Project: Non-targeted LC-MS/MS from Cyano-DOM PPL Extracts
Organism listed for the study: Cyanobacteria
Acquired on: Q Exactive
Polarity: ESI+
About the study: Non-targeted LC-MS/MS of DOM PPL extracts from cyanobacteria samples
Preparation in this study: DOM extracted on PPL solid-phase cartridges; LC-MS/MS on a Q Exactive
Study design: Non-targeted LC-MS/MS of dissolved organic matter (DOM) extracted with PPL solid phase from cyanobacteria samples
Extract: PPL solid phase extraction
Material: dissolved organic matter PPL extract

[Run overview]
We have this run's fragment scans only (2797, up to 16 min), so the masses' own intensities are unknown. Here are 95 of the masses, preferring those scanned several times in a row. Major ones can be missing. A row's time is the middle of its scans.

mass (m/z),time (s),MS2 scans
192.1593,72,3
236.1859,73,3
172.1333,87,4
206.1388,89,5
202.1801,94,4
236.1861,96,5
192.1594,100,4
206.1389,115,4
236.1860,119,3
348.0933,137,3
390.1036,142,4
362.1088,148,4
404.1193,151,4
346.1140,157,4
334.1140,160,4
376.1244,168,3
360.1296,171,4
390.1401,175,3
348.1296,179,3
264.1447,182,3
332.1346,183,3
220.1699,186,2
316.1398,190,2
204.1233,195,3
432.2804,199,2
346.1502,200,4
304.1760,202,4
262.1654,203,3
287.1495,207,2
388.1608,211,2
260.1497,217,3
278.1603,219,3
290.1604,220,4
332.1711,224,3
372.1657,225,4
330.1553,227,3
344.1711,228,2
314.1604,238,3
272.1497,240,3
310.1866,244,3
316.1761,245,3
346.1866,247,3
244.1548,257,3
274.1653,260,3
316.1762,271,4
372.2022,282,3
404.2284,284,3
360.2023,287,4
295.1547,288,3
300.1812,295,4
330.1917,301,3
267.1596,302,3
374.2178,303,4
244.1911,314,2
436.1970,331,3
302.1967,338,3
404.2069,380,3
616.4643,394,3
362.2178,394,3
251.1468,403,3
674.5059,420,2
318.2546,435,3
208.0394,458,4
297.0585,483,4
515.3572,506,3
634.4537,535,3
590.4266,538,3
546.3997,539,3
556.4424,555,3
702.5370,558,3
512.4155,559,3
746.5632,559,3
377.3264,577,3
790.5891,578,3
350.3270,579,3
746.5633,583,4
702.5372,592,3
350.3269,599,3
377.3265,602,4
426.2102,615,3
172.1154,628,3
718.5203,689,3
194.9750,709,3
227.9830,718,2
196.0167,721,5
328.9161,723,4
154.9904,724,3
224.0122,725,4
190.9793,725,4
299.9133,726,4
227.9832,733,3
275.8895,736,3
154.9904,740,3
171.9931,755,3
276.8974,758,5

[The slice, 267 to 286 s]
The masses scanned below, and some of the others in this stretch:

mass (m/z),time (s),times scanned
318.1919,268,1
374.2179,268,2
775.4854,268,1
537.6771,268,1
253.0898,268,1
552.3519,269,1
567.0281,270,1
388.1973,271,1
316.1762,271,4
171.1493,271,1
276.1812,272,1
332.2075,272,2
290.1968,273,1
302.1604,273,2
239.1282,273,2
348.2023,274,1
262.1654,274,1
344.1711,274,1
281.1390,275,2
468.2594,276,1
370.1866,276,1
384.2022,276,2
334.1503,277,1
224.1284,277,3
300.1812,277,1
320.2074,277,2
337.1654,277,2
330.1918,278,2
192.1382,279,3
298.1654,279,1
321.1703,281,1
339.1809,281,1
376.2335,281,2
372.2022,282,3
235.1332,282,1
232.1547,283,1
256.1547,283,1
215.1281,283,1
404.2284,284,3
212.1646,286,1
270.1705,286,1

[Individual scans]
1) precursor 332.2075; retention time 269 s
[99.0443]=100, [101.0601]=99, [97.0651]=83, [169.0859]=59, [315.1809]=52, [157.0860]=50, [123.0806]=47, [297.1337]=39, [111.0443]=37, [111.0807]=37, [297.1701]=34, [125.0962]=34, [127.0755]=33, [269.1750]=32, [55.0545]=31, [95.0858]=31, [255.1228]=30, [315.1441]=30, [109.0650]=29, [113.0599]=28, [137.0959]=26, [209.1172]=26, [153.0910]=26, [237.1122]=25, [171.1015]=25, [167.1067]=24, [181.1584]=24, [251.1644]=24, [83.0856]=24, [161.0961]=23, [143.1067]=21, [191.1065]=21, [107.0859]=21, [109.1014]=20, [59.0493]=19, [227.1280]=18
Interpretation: C16H30NO6+; most likely C16H26O6 as [M+NH4]+. No structure assigned. (p = 0.88).
Peak formulas, by exact mass:
  55.0545: C4H7+
  59.0493: C3H7O+
  83.0856: C6H11+
  95.0858: C7H11+
  97.0651: C6H9O+
  99.0443: C5H7O2+
  101.0601: C5H9O2+
  107.0859: C8H11+
  109.0650: C7H9O+
  109.1014: C8H13+
  111.0443: C6H7O2+
  111.0807: C7H11O+
  113.0599: C6H9O2+
  123.0806: C8H11O+
  125.0962: C8H13O+
  127.0755: C7H11O2+
  137.0959: C9H13O+
  143.1067: C8H15O2+
  153.0910: C9H13O2+
  157.0860: C8H13O3+
  161.0961: C11H13O+
  167.1067: C10H15O2+
  169.0859: C9H13O3+
  171.1015: C9H15O3+
  181.1584: C12H21O+
  227.1280: C12H19O4+
  237.1122: C13H17O4+
  251.1644: C15H23O3+
  255.1228: C13H19O5+
  269.1750: C15H25O4+ (CH5NO2 lost)
  297.1701: C16H25O5+ (H2O + NH3 lost)
  315.1809: C16H27O6+ (NH3 lost)

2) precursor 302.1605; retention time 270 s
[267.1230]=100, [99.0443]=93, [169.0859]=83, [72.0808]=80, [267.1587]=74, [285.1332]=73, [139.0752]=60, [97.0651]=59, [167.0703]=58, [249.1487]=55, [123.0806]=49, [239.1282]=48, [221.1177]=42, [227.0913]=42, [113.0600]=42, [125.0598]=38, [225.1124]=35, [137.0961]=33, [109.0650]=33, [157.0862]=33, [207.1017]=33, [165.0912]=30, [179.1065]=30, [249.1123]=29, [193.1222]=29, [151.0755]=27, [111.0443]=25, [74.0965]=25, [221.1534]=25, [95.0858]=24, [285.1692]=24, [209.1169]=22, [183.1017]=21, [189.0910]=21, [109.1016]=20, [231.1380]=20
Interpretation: The ion is C14H24NO6+. (p = 0.90).
Peak formulas, by exact mass:
  95.0858: C7H11+
  97.0651: C6H9O+
  99.0443: C5H7O2+
  109.0650: C7H9O+
  109.1016: C8H13+
  111.0443: C6H7O2+
  113.0600: C6H9O2+
  123.0806: C8H11O+
  125.0598: C7H9O2+
  137.0961: C9H13O+
  139.0752: C8H11O2+
  151.0755: C9H11O2+
  157.0862: C8H13O3+
  165.0912: C10H13O2+
  167.0703: C9H11O3+
  169.0859: C9H13O3+
  179.1065: C11H15O2+
  183.1017: C10H15O3+
  189.0910: C12H13O2+
  193.1222: C12H17O2+
  207.1017: C12H15O3+
  209.1169: C12H17O3+ (C2H7NO3 lost)
  221.1177: C13H17O3+
  225.1124: C12H17O4+ (C2H7NO2 lost)
  227.0913: C11H15O5+ (C3H9NO lost)
  239.1282: C13H19O4+ (CH5NO2 lost)
  249.1123: C14H17O4+ (2 H2O + NH3 lost)
  267.1230: C14H19O5+ (H2O + NH3 lost)
  285.1332: C14H21O6+ (NH3 lost)

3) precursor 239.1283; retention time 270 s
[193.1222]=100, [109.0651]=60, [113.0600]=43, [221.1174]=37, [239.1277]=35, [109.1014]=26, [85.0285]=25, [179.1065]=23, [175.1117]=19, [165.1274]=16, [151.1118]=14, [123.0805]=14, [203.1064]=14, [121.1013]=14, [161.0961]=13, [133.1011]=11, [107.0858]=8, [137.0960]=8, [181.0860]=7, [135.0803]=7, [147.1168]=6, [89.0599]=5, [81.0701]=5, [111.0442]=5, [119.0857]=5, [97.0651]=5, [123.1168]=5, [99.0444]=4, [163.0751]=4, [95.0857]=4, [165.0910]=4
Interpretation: The ion is C13H19O4+. (p = 1.00).
Peak formulas, by exact mass:
  81.0701: C6H9+
  85.0285: C4H5O2+
  89.0599: C4H9O2+
  95.0857: C7H11+
  97.0651: C6H9O+
  99.0444: C5H7O2+
  107.0858: C8H11+
  109.0651: C7H9O+
  109.1014: C8H13+
  111.0442: C6H7O2+
  113.0600: C6H9O2+
  119.0857: C9H11+
  121.1013: C9H13+
  123.0805: C8H11O+
  123.1168: C9H15+
  133.1011: C10H13+
  135.0803: C9H11O+
  137.0960: C9H13O+
  147.1168: C11H15+ (C2H4O4 lost)
  151.1118: C10H15O+ (C3H4O3 lost)
  161.0961: C11H13O+ (C2H6O3 lost)
  163.0751: C10H11O2+ (C3H8O2 lost)
  165.0910: C10H13O2+ (C3H6O2 lost)
  165.1274: C11H17O+ (C2H2O3 lost)
  175.1117: C12H15O+ (CH2O2 + H2O lost)
  179.1065: C11H15O2+ (C2H4O2 lost)
  181.0860: C10H13O3+ (C3H6O lost)
  193.1222: C12H17O2+ (CH2O2 lost)
  203.1064: C13H15O2+ (2 H2O lost)
  221.1174: C13H17O3+ (H2O lost)
  239.1277: C13H19O4+ precursor

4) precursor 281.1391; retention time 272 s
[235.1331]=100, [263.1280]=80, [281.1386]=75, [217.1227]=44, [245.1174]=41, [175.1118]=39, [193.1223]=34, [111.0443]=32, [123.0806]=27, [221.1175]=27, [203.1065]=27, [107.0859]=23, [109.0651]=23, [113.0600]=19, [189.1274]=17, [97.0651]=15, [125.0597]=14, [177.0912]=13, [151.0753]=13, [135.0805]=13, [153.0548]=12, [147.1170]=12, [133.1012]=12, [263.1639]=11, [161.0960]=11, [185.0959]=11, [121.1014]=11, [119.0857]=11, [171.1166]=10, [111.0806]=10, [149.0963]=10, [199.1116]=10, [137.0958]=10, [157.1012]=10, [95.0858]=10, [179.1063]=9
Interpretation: The ion is C15H21O5+. (p = 1.00).
Peak formulas, by exact mass:
  95.0858: C7H11+
  97.0651: C6H9O+
  107.0859: C8H11+
  109.0651: C7H9O+
  111.0443: C6H7O2+
  111.0806: C7H11O+
  113.0600: C6H9O2+
  119.0857: C9H11+
  121.1014: C9H13+
  123.0806: C8H11O+
  125.0597: C7H9O2+
  133.1012: C10H13+
  135.0805: C9H11O+
  137.0958: C9H13O+
  147.1170: C11H15+
  149.0963: C10H13O+
  151.0753: C9H11O2+
  153.0548: C8H9O3+
  157.1012: C12H13+
  161.0960: C11H13O+
  171.1166: C13H15+
  175.1118: C12H15O+
  177.0912: C11H13O2+
  179.1063: C11H15O2+
  185.0959: C13H13O+
  189.1274: C13H17O+ (C2H4O4 lost)
  193.1223: C12H17O2+ (C3H4O3 lost)
  199.1116: C14H15O+
  203.1065: C13H15O2+ (C2H6O3 lost)
  217.1227: C14H17O2+ (CH2O2 + H2O lost)
  221.1175: C13H17O3+ (C2H4O2 lost)
  235.1331: C14H19O3+ (CH2O2 lost)
  245.1174: C15H17O3+ (2 H2O lost)
  263.1280: C15H19O4+ (H2O lost)
  281.1386: C15H21O5+ precursor

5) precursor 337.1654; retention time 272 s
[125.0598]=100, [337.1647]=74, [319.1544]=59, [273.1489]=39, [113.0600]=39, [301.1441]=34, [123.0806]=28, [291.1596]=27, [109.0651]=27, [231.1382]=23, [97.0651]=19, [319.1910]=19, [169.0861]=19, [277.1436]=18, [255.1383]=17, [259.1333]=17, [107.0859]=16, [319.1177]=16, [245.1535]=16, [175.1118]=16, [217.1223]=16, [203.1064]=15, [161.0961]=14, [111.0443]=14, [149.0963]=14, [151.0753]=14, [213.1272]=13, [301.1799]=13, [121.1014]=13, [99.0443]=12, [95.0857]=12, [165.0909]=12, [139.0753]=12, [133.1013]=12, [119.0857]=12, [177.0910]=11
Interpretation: The ion is C18H25O6+. (p = 0.99).
Peak formulas, by exact mass:
  95.0857: C7H11+
  97.0651: C6H9O+
  99.0443: C5H7O2+
  107.0859: C8H11+
  109.0651: C7H9O+
  111.0443: C6H7O2+
  113.0600: C6H9O2+
  119.0857: C9H11+
  121.1014: C9H13+
  123.0806: C8H11O+
  125.0598: C7H9O2+
  133.1013: C10H13+
  139.0753: C8H11O2+
  149.0963: C10H13O+
  151.0753: C9H11O2+
  161.0961: C11H13O+
  165.0909: C10H13O2+
  169.0861: C9H13O3+
  175.1118: C12H15O+
  177.0910: C11H13O2+
  203.1064: C13H15O2+
  213.1272: C15H17O+
  217.1223: C14H17O2+
  231.1382: C15H19O2+
  245.1535: C16H21O2+ (C2H4O4 lost)
  255.1383: C17H19O2+
  259.1333: C16H19O3+ (C2H6O3 lost)
  273.1489: C17H21O3+ (CH2O2 + H2O lost)
  277.1436: C16H21O4+ (C2H4O2 lost)
  291.1596: C17H23O4+ (CH2O2 lost)
  301.1441: C18H21O4+ (2 H2O lost)
  319.1544: C18H23O5+ (H2O lost)
  337.1647: C18H25O6+ precursor

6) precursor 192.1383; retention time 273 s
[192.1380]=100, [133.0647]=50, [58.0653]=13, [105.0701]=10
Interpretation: The ion is C12H18NO+. (p = 0.91).
Peak formulas, by exact mass:
  58.0653: C3H8N+
  105.0701: C8H9+ (C4H9NO lost)
  133.0647: C9H9O+ (C3H9N lost)
  192.1380: C12H18NO+ precursor

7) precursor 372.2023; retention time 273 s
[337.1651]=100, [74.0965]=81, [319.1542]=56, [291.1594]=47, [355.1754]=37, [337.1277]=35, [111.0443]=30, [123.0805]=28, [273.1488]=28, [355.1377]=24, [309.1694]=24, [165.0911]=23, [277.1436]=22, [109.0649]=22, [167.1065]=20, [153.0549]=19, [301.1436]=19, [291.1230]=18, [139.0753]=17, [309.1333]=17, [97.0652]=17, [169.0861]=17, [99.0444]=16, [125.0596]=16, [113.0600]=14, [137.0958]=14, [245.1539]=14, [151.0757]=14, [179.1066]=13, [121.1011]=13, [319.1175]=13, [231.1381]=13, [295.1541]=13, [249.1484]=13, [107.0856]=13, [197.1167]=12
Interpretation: The ion is C18H30NO7+. (p = 0.99).
Peak formulas, by exact mass:
  97.0652: C6H9O+
  99.0444: C5H7O2+
  107.0856: C8H11+
  109.0649: C7H9O+
  111.0443: C6H7O2+
  113.0600: C6H9O2+
  121.1011: C9H13+
  123.0805: C8H11O+
  125.0596: C7H9O2+
  137.0958: C9H13O+
  139.0753: C8H11O2+
  151.0757: C9H11O2+
  153.0549: C8H9O3+
  165.0911: C10H13O2+
  167.1065: C10H15O2+
  169.0861: C9H13O3+
  179.1066: C11H15O2+
  197.1167: C11H17O3+
  231.1381: C15H19O2+
  245.1539: C16H21O2+
  249.1484: C15H21O3+
  273.1488: C17H21O3+
  277.1436: C16H21O4+
  291.1230: C16H19O5+
  291.1594: C17H23O4+
  295.1541: C16H23O5+ (C2H7NO2 lost)
  301.1436: C18H21O4+
  309.1333: C16H21O6+
  309.1694: C17H25O5+ (CH5NO2 lost)
  319.1542: C18H23O5+ (2 H2O + NH3 lost)
  337.1651: C18H25O6+ (H2O + NH3 lost)
  355.1754: C18H27O7+ (NH3 lost)

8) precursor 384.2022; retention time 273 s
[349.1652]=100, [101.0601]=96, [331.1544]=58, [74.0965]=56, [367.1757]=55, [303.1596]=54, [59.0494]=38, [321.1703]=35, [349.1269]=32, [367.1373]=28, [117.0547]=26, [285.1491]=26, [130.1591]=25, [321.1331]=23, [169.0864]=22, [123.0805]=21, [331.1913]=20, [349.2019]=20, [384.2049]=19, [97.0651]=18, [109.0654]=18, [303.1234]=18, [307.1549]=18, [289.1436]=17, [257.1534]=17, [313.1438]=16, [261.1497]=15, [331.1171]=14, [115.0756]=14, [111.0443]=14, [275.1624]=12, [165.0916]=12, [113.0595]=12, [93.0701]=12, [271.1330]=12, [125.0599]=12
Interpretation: The ion is C19H30NO7+. (p = 0.99).
Peak formulas, by exact mass:
  59.0494: C3H7O+
  93.0701: C7H9+
  97.0651: C6H9O+
  101.0601: C5H9O2+
  109.0654: C7H9O+
  111.0443: C6H7O2+
  113.0595: C6H9O2+
  115.0756: C6H11O2+
  117.0547: C5H9O3+
  123.0805: C8H11O+
  125.0599: C7H9O2+
  165.0916: C10H13O2+
  169.0864: C9H13O3+
  257.1534: C17H21O2+
  261.1497: C16H21O3+
  271.1330: C17H19O3+
  285.1491: C18H21O3+
  289.1436: C17H21O4+
  303.1234: C17H19O5+
  303.1596: C18H23O4+
  307.1549: C17H23O5+ (C2H7NO2 lost)
  313.1438: C19H21O4+
  321.1331: C17H21O6+
  321.1703: C18H25O5+ (CH5NO2 lost)
  331.1544: C19H23O5+ (2 H2O + NH3 lost)
  349.1652: C19H25O6+ (H2O + NH3 lost)
  367.1757: C19H27O7+ (NH3 lost)
  384.2049: C19H30NO7+ precursor

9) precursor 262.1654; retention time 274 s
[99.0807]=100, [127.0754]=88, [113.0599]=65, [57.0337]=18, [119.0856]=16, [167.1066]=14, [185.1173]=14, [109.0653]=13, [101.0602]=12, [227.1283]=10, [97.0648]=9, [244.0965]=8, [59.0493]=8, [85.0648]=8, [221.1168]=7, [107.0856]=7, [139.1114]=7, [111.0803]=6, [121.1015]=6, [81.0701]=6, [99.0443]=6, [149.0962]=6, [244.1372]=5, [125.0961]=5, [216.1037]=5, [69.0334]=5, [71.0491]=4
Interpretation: C12H24NO5+; most likely C12H20O5 as [M+NH4]+. No structure assigned. (p = 0.95).
Peak formulas, by exact mass:
  57.0337: C3H5O+
  59.0493: C3H7O+
  69.0334: C4H5O+
  71.0491: C4H7O+
  81.0701: C6H9+
  85.0648: C5H9O+
  97.0648: C6H9O+
  99.0443: C5H7O2+
  99.0807: C6H11O+
  101.0602: C5H9O2+
  107.0856: C8H11+
  109.0653: C7H9O+
  111.0803: C7H11O+
  113.0599: C6H9O2+
  119.0856: C9H11+
  121.1015: C9H13+
  125.0961: C8H13O+
  127.0754: C7H11O2+
  139.1114: C9H15O+
  149.0962: C10H13O+
  167.1066: C10H15O2+
  185.1173: C10H17O3+ (C2H7NO2 lost)
  227.1283: C12H19O4+ (H2O + NH3 lost)

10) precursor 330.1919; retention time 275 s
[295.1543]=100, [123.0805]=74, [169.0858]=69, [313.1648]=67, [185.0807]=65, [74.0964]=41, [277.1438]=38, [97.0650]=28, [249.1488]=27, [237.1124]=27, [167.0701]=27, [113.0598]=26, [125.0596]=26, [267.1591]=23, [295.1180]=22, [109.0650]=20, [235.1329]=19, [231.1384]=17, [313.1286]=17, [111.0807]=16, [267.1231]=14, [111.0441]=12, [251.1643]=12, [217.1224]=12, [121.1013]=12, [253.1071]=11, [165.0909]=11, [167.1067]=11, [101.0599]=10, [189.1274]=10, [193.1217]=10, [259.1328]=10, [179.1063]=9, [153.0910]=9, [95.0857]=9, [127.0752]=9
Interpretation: The ion is C16H28NO6+. (p = 1.00).
Peak formulas, by exact mass:
  95.0857: C7H11+
  97.0650: C6H9O+
  101.0599: C5H9O2+
  109.0650: C7H9O+
  111.0441: C6H7O2+
  111.0807: C7H11O+
  113.0598: C6H9O2+
  121.1013: C9H13+
  123.0805: C8H11O+
  125.0596: C7H9O2+
  127.0752: C7H11O2+
  153.0910: C9H13O2+
  165.0909: C10H13O2+
  167.0701: C9H11O3+
  167.1067: C10H15O2+
  169.0858: C9H13O3+
  179.1063: C11H15O2+
  185.0807: C9H13O4+
  189.1274: C13H17O+
  193.1217: C12H17O2+
  217.1224: C14H17O2+
  231.1384: C15H19O2+
  235.1329: C14H19O3+
  237.1124: C13H17O4+
  249.1488: C15H21O3+
  251.1643: C15H23O3+ (CH5NO3 lost)
  253.1071: C13H17O5+
  259.1328: C16H19O3+
  267.1231: C14H19O5+
  267.1591: C15H23O4+ (CH5NO2 lost)
  277.1438: C16H21O4+ (2 H2O + NH3 lost)
  295.1543: C16H23O5+ (H2O + NH3 lost)
  313.1648: C16H25O6+ (NH3 lost)

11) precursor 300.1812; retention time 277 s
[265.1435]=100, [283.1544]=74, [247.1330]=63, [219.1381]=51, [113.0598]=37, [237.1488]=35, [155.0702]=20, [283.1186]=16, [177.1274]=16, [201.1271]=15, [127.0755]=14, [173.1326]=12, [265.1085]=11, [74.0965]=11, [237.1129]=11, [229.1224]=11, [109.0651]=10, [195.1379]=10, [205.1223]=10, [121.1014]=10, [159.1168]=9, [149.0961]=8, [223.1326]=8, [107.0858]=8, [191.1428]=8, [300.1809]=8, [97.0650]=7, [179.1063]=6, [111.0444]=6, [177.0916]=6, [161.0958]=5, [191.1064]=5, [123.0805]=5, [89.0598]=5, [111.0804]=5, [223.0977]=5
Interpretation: The ion is C15H26NO5+. (p = 1.00).
Peak formulas, by exact mass:
  89.0598: C4H9O2+
  97.0650: C6H9O+
  107.0858: C8H11+
  109.0651: C7H9O+
  111.0444: C6H7O2+
  111.0804: C7H11O+
  113.0598: C6H9O2+
  121.1014: C9H13+
  123.0805: C8H11O+
  127.0755: C7H11O2+
  149.0961: C10H13O+
  155.0702: C8H11O3+
  159.1168: C12H15+
  161.0958: C11H13O+
  173.1326: C13H17+
  177.1274: C12H17O+
  179.1063: C11H15O2+
  191.1064: C12H15O2+
  191.1428: C13H19O+
  195.1379: C12H19O2+
  201.1271: C14H17O+
  205.1223: C13H17O2+
  219.1381: C14H19O2+
  223.0977: C12H15O4+
  223.1326: C13H19O3+ (C2H7NO2 lost)
  229.1224: C15H17O2+
  237.1129: C13H17O4+
  237.1488: C14H21O3+ (CH5NO2 lost)
  247.1330: C15H19O3+ (2 H2O + NH3 lost)
  265.1435: C15H21O4+ (H2O + NH3 lost)
  283.1544: C15H23O5+ (NH3 lost)
  300.1809: C15H26NO5+ precursor

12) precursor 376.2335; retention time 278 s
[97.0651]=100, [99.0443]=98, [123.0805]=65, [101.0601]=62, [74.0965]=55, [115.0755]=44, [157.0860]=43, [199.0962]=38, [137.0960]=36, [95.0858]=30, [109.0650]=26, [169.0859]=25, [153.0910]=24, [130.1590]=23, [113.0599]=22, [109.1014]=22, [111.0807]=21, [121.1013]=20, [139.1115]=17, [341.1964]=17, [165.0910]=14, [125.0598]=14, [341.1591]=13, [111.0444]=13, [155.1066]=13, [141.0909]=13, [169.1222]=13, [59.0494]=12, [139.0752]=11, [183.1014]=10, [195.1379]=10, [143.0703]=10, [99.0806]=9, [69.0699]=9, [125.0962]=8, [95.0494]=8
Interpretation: The ion is C18H34NO7+. (p = 0.98).
Peak formulas, by exact mass:
  59.0494: C3H7O+
  69.0699: C5H9+
  95.0494: C6H7O+
  95.0858: C7H11+
  97.0651: C6H9O+
  99.0443: C5H7O2+
  99.0806: C6H11O+
  101.0601: C5H9O2+
  109.0650: C7H9O+
  109.1014: C8H13+
  111.0444: C6H7O2+
  111.0807: C7H11O+
  113.0599: C6H9O2+
  115.0755: C6H11O2+
  121.1013: C9H13+
  123.0805: C8H11O+
  125.0598: C7H9O2+
  125.0962: C8H13O+
  137.0960: C9H13O+
  139.0752: C8H11O2+
  139.1115: C9H15O+
  141.0909: C8H13O2+
  143.0703: C7H11O3+
  153.0910: C9H13O2+
  155.1066: C9H15O2+
  157.0860: C8H13O3+
  165.0910: C10H13O2+
  169.0859: C9H13O3+
  169.1222: C10H17O2+
  183.1014: C10H15O3+
  195.1379: C12H19O2+
  199.0962: C10H15O4+
  341.1964: C18H29O6+ (H2O + NH3 lost)

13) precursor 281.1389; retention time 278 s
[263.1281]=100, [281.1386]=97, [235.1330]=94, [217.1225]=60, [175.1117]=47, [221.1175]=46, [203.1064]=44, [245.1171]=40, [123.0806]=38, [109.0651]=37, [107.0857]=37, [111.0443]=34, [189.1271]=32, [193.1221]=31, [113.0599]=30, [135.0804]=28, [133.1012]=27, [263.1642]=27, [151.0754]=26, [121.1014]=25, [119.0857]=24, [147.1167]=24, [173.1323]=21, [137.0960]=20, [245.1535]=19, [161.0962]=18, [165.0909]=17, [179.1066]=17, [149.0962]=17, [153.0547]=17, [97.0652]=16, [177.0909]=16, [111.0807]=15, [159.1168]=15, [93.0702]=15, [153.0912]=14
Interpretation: The ion is C15H21O5+. (p = 1.00).
Peak formulas, by exact mass:
  93.0702: C7H9+
  97.0652: C6H9O+
  107.0857: C8H11+
  109.0651: C7H9O+
  111.0443: C6H7O2+
  111.0807: C7H11O+
  113.0599: C6H9O2+
  119.0857: C9H11+
  121.1014: C9H13+
  123.0806: C8H11O+
  133.1012: C10H13+
  135.0804: C9H11O+
  137.0960: C9H13O+
  147.1167: C11H15+
  149.0962: C10H13O+
  151.0754: C9H11O2+
  153.0547: C8H9O3+
  153.0912: C9H13O2+
  159.1168: C12H15+
  161.0962: C11H13O+
  165.0909: C10H13O2+
  173.1323: C13H17+
  175.1117: C12H15O+
  177.0909: C11H13O2+
  179.1066: C11H15O2+
  189.1271: C13H17O+ (C2H4O4 lost)
  193.1221: C12H17O2+ (C3H4O3 lost)
  203.1064: C13H15O2+ (C2H6O3 lost)
  217.1225: C14H17O2+ (CH2O2 + H2O lost)
  221.1175: C13H17O3+ (C2H4O2 lost)
  235.1330: C14H19O3+ (CH2O2 lost)
  245.1171: C15H17O3+ (2 H2O lost)
  263.1281: C15H19O4+ (H2O lost)
  281.1386: C15H21O5+ precursor

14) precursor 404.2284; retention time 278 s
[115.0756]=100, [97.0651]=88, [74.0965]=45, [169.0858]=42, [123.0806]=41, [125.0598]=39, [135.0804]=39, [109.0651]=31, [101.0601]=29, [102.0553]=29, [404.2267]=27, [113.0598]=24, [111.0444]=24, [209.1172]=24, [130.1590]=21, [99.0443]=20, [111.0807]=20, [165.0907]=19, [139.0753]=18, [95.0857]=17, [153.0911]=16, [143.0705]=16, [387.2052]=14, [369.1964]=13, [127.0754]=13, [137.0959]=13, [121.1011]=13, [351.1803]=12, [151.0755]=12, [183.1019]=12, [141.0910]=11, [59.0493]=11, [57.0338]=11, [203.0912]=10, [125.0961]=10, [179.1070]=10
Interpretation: The ion is C19H34NO8+. (p = 0.92).
Peak formulas, by exact mass:
  57.0338: C3H5O+
  59.0493: C3H7O+
  95.0857: C7H11+
  97.0651: C6H9O+
  99.0443: C5H7O2+
  101.0601: C5H9O2+
  109.0651: C7H9O+
  111.0444: C6H7O2+
  111.0807: C7H11O+
  113.0598: C6H9O2+
  115.0756: C6H11O2+
  121.1011: C9H13+
  123.0806: C8H11O+
  125.0598: C7H9O2+
  125.0961: C8H13O+
  127.0754: C7H11O2+
  135.0804: C9H11O+
  137.0959: C9H13O+
  139.0753: C8H11O2+
  141.0910: C8H13O2+
  143.0705: C7H11O3+
  151.0755: C9H11O2+
  153.0911: C9H13O2+
  165.0907: C10H13O2+
  169.0858: C9H13O3+
  179.1070: C11H15O2+
  183.1019: C10H15O3+
  203.0912: C9H15O5+
  209.1172: C12H17O3+
  351.1803: C19H27O6+ (2 H2O + NH3 lost)
  404.2267: C19H34NO8+ precursor

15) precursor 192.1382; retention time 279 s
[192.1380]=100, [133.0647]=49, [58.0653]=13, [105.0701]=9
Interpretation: The ion is C12H18NO+. (p = 0.91).
Peak formulas, by exact mass:
  58.0653: C3H8N+
  105.0701: C8H9+ (C4H9NO lost)
  133.0647: C9H9O+ (C3H9N lost)
  192.1380: C12H18NO+ precursor

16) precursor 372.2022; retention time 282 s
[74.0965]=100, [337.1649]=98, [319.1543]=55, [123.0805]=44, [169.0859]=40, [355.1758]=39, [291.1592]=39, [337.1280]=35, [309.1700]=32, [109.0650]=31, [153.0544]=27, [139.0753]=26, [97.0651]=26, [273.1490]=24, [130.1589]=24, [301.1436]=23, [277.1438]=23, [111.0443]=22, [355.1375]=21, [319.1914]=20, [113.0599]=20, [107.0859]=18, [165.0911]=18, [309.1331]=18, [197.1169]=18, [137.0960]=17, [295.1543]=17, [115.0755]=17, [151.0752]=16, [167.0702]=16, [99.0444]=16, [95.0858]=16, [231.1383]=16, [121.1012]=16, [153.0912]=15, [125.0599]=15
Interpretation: The ion is C18H30NO7+. (p = 0.99).
Peak formulas, by exact mass:
  95.0858: C7H11+
  97.0651: C6H9O+
  99.0444: C5H7O2+
  107.0859: C8H11+
  109.0650: C7H9O+
  111.0443: C6H7O2+
  113.0599: C6H9O2+
  115.0755: C6H11O2+
  121.1012: C9H13+
  123.0805: C8H11O+
  125.0599: C7H9O2+
  137.0960: C9H13O+
  139.0753: C8H11O2+
  151.0752: C9H11O2+
  153.0544: C8H9O3+
  153.0912: C9H13O2+
  165.0911: C10H13O2+
  167.0702: C9H11O3+
  169.0859: C9H13O3+
  197.1169: C11H17O3+
  231.1383: C15H19O2+
  273.1490: C17H21O3+
  277.1438: C16H21O4+
  291.1592: C17H23O4+
  295.1543: C16H23O5+ (C2H7NO2 lost)
  301.1436: C18H21O4+
  309.1331: C16H21O6+
  309.1700: C17H25O5+ (CH5NO2 lost)
  319.1543: C18H23O5+ (2 H2O + NH3 lost)
  337.1649: C18H25O6+ (H2O + NH3 lost)
  355.1758: C18H27O7+ (NH3 lost)

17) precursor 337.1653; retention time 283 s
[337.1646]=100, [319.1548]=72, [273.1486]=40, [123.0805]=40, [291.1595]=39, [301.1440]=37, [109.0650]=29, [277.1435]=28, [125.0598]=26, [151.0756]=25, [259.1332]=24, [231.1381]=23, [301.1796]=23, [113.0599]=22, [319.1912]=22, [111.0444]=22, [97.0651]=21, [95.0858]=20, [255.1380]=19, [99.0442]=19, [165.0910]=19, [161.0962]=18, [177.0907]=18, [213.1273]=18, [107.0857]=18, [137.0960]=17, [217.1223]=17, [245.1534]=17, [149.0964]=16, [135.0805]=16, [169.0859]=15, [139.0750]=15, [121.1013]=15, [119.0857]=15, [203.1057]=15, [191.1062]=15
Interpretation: The ion is C18H25O6+. (p = 0.99).
Peak formulas, by exact mass:
  95.0858: C7H11+
  97.0651: C6H9O+
  99.0442: C5H7O2+
  107.0857: C8H11+
  109.0650: C7H9O+
  111.0444: C6H7O2+
  113.0599: C6H9O2+
  119.0857: C9H11+
  121.1013: C9H13+
  123.0805: C8H11O+
  125.0598: C7H9O2+
  135.0805: C9H11O+
  137.0960: C9H13O+
  139.0750: C8H11O2+
  149.0964: C10H13O+
  151.0756: C9H11O2+
  161.0962: C11H13O+
  165.0910: C10H13O2+
  169.0859: C9H13O3+
  177.0907: C11H13O2+
  191.1062: C12H15O2+
  203.1057: C13H15O2+
  213.1273: C15H17O+
  217.1223: C14H17O2+
  231.1381: C15H19O2+
  245.1534: C16H21O2+ (C2H4O4 lost)
  255.1380: C17H19O2+
  259.1332: C16H19O3+ (C2H6O3 lost)
  273.1486: C17H21O3+ (CH2O2 + H2O lost)
  277.1435: C16H21O4+ (C2H4O2 lost)
  291.1595: C17H23O4+ (CH2O2 lost)
  301.1440: C18H21O4+ (2 H2O lost)
  319.1548: C18H23O5+ (H2O lost)
  337.1646: C18H25O6+ precursor

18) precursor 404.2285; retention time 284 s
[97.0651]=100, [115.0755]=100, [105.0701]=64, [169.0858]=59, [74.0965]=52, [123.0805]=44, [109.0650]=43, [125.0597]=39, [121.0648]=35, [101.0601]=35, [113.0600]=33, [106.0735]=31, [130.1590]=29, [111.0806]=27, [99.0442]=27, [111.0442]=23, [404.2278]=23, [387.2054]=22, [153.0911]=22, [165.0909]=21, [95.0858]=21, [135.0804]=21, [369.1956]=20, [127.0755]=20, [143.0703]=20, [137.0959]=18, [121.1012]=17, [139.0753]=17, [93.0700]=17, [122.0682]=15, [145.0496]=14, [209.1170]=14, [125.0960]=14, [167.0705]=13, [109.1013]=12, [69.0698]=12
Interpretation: The ion is C19H34NO8+. (p = 0.92).
Peak formulas, by exact mass:
  69.0698: C5H9+
  93.0700: C7H9+
  95.0858: C7H11+
  97.0651: C6H9O+
  99.0442: C5H7O2+
  101.0601: C5H9O2+
  105.0701: C8H9+
  109.0650: C7H9O+
  109.1013: C8H13+
  111.0442: C6H7O2+
  111.0806: C7H11O+
  113.0600: C6H9O2+
  115.0755: C6H11O2+
  121.0648: C8H9O+
  121.1012: C9H13+
  123.0805: C8H11O+
  125.0597: C7H9O2+
  125.0960: C8H13O+
  127.0755: C7H11O2+
  135.0804: C9H11O+
  137.0959: C9H13O+
  139.0753: C8H11O2+
  143.0703: C7H11O3+
  145.0496: C6H9O4+
  153.0911: C9H13O2+
  165.0909: C10H13O2+
  167.0705: C9H11O3+
  169.0858: C9H13O3+
  209.1170: C12H17O3+
  404.2278: C19H34NO8+ precursor

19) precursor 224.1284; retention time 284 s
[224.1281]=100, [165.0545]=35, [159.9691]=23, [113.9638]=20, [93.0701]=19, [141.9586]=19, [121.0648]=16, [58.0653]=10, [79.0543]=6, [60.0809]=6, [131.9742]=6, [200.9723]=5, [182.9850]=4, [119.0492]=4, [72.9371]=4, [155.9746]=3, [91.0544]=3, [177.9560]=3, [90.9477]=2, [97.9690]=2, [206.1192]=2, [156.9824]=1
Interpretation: The ion is C12H18NO3+. (p = 1.00).
Peak formulas, by exact mass:
  58.0653: C3H8N+
  60.0809: C3H10N+
  79.0543: C6H7+
  91.0544: C7H7+
  93.0701: C7H9+
  119.0492: C8H7O+
  121.0648: C8H9O+
  165.0545: C9H9O3+ (C3H9N lost)
  224.1281: C12H18NO3+ precursor

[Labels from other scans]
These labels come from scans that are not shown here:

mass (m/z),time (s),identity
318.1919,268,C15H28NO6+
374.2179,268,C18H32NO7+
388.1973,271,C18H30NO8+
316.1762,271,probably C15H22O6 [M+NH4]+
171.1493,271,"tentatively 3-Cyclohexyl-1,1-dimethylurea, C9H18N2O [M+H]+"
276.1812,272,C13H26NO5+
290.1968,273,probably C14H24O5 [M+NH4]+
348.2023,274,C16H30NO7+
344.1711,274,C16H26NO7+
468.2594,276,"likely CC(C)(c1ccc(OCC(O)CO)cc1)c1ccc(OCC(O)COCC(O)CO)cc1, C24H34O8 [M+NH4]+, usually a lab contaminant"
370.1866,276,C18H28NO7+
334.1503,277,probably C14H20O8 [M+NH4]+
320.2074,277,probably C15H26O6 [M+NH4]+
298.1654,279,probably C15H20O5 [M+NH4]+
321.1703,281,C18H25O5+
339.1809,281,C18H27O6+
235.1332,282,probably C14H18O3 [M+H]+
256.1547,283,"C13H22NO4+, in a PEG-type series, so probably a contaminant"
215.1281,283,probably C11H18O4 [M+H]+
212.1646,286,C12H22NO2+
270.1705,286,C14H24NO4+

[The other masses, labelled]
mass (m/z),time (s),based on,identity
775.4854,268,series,"likely an ethoxylated polymer, one of a series 44.026 Da apart in neutral mass"
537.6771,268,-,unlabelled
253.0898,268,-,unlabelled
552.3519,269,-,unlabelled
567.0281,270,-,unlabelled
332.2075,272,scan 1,probably C16H26O6 [M+NH4]+
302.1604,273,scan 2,C14H24NO6+
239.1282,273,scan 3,C13H19O4+
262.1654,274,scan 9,probably C12H20O5 [M+NH4]+
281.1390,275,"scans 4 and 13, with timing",probably [M+H]+ of the molecule that gives 298.1654 (C15H20O5)
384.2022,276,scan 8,C19H30NO7+
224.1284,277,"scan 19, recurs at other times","C12H18NO3+ (perhaps background, or a peak's tail)"
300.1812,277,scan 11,"C15H26NO5+, in a PEG-type series, so probably a contaminant"
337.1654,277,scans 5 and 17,C18H25O6+
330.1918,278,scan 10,C16H28NO6+
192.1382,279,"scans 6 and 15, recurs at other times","C12H18NO+ (perhaps background, or a peak's tail)"
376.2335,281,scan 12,C18H34NO7+
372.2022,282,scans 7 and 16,C18H30NO7+
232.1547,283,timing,probably [M+NH4]+ of the molecule that gives 215.1281 (C11H18O4)
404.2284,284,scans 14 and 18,C19H34NO8+

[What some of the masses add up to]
- At 279 s, 2 masses probably come from one molecule, C15H20O5: 298.1654 [M+NH4]+ and 281.1390 [M+H]+.
- At 283 s, 2 masses probably come from one molecule, C11H18O4: 215.1281 [M+H]+ and 232.1547 [M+NH4]+.